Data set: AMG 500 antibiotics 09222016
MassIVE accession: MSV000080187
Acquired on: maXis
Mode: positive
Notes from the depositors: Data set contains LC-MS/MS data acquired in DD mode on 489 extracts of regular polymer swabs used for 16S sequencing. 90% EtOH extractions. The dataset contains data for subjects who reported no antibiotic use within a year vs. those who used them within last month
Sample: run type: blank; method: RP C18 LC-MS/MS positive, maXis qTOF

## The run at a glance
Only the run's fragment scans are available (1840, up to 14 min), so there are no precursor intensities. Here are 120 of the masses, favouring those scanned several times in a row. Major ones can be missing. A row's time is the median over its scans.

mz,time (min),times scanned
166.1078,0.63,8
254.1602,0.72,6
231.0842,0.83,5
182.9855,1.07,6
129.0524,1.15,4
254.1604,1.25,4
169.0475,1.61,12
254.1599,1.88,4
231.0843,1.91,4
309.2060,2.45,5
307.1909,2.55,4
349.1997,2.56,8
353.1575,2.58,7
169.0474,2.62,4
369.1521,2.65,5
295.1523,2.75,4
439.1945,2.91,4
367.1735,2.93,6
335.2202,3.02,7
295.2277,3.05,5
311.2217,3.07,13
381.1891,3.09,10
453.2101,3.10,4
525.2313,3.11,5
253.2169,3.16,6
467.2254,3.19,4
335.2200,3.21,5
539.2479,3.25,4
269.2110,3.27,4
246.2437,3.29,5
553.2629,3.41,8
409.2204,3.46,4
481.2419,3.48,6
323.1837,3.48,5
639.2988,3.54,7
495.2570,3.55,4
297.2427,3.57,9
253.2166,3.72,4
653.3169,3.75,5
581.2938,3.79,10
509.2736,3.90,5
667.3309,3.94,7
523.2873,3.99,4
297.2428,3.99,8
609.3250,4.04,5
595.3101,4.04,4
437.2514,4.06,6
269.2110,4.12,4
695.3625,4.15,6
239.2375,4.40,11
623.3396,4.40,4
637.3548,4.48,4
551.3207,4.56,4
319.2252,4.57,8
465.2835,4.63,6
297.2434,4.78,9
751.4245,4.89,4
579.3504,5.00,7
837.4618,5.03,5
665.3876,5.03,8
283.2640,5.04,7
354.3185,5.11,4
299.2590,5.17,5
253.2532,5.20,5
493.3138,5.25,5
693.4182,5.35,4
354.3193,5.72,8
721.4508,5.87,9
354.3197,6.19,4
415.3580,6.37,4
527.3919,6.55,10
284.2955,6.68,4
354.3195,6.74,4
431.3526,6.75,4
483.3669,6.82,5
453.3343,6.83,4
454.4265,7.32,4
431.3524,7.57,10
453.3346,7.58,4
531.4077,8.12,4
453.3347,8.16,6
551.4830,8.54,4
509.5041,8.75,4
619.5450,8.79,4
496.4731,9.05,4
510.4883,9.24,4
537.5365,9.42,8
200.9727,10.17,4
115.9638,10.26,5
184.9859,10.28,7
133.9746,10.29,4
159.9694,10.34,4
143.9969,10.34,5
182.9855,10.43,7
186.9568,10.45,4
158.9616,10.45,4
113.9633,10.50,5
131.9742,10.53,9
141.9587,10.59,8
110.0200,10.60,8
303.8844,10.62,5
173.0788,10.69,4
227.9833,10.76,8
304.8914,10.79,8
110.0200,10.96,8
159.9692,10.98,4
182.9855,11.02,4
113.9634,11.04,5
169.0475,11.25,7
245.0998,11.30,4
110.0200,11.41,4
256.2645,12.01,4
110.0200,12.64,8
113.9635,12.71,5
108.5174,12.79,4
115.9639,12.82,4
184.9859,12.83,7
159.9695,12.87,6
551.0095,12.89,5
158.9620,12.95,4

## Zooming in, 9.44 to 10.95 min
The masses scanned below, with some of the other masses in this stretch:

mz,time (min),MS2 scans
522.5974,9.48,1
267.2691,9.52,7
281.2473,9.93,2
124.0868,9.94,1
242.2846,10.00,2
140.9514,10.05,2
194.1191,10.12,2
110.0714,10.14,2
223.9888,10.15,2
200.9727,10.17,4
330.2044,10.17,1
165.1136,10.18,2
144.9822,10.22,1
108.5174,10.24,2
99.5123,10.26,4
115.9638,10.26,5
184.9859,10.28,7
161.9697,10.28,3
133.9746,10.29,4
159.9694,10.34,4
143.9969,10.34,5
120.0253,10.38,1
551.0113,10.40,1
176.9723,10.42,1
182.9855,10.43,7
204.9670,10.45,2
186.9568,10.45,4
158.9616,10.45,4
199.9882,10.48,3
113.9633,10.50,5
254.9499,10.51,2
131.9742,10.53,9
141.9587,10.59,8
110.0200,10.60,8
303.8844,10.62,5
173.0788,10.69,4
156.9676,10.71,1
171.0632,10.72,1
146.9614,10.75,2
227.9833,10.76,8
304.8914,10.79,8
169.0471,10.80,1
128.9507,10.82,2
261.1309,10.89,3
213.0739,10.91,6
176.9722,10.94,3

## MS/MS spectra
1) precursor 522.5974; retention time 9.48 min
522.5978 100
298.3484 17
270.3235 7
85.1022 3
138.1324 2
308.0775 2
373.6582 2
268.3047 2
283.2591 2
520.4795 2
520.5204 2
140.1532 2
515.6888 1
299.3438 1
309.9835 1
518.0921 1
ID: Ion formula C36H76N+; adduct and structure open.

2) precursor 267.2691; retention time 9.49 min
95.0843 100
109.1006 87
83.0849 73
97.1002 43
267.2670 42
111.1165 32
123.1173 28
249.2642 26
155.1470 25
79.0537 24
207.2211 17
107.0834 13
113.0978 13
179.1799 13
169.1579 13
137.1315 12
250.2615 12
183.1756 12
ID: Ion formula C18H35O+; adduct and structure open. (p = 1.00).
Peak formulas, by exact mass:
  267.2670 C18H35O+ (precursor)
  179.1799 C13H23+
  169.1579 C11H21O+
  137.1315 C10H17+
  123.1173 C9H15+
  111.1165 C8H15+
  109.1006 C8H13+
  97.1002 C7H13+
  83.0849 C6H11+
  79.0537 C6H7+

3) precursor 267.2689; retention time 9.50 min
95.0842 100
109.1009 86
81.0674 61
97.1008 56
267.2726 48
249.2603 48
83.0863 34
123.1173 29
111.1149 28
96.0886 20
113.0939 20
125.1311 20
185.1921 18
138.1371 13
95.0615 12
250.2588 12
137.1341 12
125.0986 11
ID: Ion formula C18H35O+; adduct and structure open. This scan alone may not settle the call.

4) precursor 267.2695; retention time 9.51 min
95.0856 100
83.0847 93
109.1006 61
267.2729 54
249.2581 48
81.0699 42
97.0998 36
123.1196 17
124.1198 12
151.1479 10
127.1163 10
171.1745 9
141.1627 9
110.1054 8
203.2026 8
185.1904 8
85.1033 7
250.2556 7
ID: Neutral losses: H2O to 249.2581. Tentative formulas, best first: C18H35O+ 0.92. If C18H35O+: fragment formulas: 249.2581 C18H33+, 185.1904 C12H25O+, 171.1745 C11H23O+, 151.1479 C11H19+, 141.1627 C10H21+, 109.1006 C8H13+, 95.0856 C7H11+, 83.0847 C6H11+, 81.0699 C6H9+.

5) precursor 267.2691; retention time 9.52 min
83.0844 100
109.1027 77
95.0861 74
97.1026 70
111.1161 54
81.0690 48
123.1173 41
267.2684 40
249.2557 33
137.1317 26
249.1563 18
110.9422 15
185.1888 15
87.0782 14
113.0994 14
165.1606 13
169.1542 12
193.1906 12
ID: Ion formula C18H35O+; adduct and structure open. This scan alone may not settle the call.

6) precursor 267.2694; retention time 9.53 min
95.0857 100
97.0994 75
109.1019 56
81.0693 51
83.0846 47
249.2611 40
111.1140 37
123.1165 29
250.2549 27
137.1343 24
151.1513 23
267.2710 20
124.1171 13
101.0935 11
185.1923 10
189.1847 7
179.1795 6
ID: C18H35O+; most likely C18H34O as [M+H]+. No structure assigned. This scan alone may not settle the call. (p = 0.77).
Peak formulas, by exact mass:
  267.2710 C18H35O+ (precursor)
  179.1795 C13H23+
  123.1165 C9H15+
  109.1019 C8H13+
  95.0857 C7H11+
  83.0846 C6H11+
  81.0693 C6H9+

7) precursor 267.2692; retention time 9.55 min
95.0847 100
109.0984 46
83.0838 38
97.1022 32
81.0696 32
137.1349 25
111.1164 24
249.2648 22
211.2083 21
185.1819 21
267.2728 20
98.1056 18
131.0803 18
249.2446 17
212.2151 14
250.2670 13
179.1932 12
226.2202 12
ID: C18H35O+; most likely C18H34O as [M+H]+. No structure assigned. Much of the strong signal is not assigned to this ion.

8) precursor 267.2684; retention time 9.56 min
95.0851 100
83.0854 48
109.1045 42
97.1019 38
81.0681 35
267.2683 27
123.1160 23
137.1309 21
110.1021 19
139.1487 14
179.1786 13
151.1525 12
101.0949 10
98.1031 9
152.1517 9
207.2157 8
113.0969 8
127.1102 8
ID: Ion formula C18H35O+; adduct and structure open. This scan alone may not settle the call. (p = 0.96).
Peak formulas, by exact mass:
  267.2683 C18H35O+ (precursor)
  179.1786 C13H23+
  139.1487 C10H19+
  123.1160 C9H15+
  113.0969 C7H13O+
  97.1019 C7H13+
  95.0851 C7H11+
  83.0854 C6H11+

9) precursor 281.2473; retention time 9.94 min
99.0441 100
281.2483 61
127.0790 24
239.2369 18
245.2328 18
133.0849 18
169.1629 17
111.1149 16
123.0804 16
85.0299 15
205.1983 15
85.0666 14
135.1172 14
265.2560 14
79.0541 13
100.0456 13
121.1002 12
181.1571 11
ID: Ion formula C18H33O2+; adduct and structure open. (p = 0.99).
Peak formulas, by exact mass:
  281.2483 C18H33O2+ (precursor)
  239.2369 C16H31O+
  135.1172 C10H15+
  123.0804 C8H11O+
  121.1002 C9H13+
  99.0441 C5H7O2+
  79.0541 C6H7+

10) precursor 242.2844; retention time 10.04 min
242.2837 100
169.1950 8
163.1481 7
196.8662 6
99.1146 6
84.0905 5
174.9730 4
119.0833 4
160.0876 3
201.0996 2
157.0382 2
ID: Ion formula C16H36N+; adduct and structure open.

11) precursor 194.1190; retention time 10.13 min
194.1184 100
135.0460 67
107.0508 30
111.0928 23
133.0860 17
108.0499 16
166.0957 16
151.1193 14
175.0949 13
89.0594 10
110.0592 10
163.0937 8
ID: Ion formula C11H16NO2+; adduct and structure open. This scan alone may not settle the call. Much of the strong signal is not assigned to this ion.

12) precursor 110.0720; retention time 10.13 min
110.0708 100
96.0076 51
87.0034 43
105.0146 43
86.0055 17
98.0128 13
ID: Tentative composition C5H8N3+. This scan alone may not settle the call. Much of the strong signal is not assigned to this ion.

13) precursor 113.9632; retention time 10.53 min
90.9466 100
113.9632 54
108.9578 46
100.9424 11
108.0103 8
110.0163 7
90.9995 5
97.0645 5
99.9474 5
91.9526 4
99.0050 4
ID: Likely inorganic or metal-containing ion. (p = 0.80)

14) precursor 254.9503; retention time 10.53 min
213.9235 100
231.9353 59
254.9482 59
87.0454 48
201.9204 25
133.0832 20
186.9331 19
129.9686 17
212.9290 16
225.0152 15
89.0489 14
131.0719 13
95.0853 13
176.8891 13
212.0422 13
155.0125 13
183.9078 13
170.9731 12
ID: Tentative composition C7H6Cl3N2O2+. This scan alone may not settle the call. Much of the strong signal is not assigned to this ion.

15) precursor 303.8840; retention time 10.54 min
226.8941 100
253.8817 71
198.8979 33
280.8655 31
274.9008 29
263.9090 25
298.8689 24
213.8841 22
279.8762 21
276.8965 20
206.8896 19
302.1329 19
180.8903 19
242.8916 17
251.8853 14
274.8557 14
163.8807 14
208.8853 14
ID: Tentative composition C4H5Cl2KNO6S+. This scan alone may not settle the call. Much of the strong signal is not assigned to this ion.

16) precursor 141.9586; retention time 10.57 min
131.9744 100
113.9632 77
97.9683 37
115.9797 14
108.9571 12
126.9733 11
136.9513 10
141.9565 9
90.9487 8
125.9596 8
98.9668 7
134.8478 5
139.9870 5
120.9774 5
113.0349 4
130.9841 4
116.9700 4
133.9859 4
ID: Likely inorganic or metal-containing ion. (p = 0.80)

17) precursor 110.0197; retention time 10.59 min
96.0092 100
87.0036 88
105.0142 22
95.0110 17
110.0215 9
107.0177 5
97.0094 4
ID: Likely inorganic or metal-containing ion. This scan alone may not settle the call. (p = 0.90)

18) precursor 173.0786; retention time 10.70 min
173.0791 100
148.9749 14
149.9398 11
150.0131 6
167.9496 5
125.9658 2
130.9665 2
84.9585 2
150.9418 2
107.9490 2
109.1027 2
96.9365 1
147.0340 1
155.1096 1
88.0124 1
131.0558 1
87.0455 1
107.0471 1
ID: Tentative composition C6H14NaO4+. This spectrum alone may not be enough to confirm it.

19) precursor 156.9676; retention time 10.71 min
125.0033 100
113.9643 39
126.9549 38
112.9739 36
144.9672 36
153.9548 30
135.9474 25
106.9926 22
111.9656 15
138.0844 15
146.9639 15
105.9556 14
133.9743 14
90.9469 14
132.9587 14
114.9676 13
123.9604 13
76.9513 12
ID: Likely inorganic or metal-containing ion. This scan alone may not settle the call. (p = 0.70)

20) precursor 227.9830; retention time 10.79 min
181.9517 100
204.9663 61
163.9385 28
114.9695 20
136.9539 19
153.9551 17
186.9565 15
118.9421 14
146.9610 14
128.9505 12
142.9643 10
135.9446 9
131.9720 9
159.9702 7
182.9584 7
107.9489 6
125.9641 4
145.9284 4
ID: Likely inorganic or metal-containing ion. (p = 0.80)

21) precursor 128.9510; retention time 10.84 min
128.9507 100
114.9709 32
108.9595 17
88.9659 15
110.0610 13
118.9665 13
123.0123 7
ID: Tentative composition C2H3Cl2O2+. This scan alone may not settle the call.

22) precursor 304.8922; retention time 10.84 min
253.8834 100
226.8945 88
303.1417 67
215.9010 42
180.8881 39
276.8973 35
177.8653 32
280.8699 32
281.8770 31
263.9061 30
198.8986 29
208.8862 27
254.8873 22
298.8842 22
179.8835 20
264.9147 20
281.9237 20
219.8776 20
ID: Likely inorganic or metal-containing ion. This scan alone may not settle the call. (p = 0.73)

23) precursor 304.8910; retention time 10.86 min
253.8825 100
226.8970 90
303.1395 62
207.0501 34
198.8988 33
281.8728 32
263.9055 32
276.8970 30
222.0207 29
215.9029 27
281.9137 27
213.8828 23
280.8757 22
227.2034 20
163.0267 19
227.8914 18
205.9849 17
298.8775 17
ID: Tentative composition C6H3BrNaO8+. Much of the strong signal is not assigned to this ion.

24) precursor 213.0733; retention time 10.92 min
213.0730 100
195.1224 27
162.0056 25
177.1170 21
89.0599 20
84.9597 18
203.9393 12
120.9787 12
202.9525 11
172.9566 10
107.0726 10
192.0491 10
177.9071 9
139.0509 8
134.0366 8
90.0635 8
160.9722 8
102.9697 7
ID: Fragments with one fitting formula: 89.0599 C4H9O2+.

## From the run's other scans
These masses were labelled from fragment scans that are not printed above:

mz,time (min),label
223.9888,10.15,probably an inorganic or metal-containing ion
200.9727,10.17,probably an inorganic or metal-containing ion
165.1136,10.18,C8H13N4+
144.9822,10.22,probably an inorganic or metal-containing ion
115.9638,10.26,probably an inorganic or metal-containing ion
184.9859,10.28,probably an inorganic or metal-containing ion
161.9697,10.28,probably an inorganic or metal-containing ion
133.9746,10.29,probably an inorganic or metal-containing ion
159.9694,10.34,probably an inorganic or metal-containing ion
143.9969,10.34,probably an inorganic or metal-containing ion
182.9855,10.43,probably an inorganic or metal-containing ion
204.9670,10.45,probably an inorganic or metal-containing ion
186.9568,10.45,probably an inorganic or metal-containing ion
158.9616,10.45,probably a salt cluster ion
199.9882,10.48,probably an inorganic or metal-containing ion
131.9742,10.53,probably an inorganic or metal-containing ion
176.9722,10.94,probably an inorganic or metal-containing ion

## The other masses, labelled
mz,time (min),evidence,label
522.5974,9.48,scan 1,probably C36H76N+
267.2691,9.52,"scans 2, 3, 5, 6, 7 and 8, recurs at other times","probably C18H34O [M+H]+ (perhaps background, or a peak's tail)"
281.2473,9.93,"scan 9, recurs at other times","C18H33O2+ (perhaps background, or a peak's tail)"
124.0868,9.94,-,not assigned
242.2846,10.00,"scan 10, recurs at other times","probably C16H36N+ (perhaps background, or a peak's tail)"
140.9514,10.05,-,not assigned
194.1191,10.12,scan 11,probably C11H16NO2+ (the spectrum may be mixed)
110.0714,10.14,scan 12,tentatively C5H8N3+ (the spectrum may be mixed)
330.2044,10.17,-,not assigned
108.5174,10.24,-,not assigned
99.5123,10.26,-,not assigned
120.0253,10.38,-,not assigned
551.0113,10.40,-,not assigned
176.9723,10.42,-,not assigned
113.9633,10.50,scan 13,probably an inorganic or metal-containing ion
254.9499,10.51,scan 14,tentatively C7H6Cl3N2O2+ (the spectrum may be mixed)
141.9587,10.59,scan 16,probably an inorganic or metal-containing ion
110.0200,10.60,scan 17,probably an inorganic or metal-containing ion
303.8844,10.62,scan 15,tentatively C4H5Cl2KNO6S+ (the spectrum may be mixed)
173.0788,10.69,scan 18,tentatively C6H14NaO4+
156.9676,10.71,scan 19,probably an inorganic or metal-containing ion
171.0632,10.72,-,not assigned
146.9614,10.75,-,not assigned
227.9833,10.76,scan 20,probably an inorganic or metal-containing ion
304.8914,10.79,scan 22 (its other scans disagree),probably an inorganic or metal-containing ion
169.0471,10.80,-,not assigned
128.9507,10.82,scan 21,tentatively C2H3Cl2O2+
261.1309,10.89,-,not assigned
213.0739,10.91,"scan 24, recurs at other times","not assigned (perhaps background, or a peak's tail)"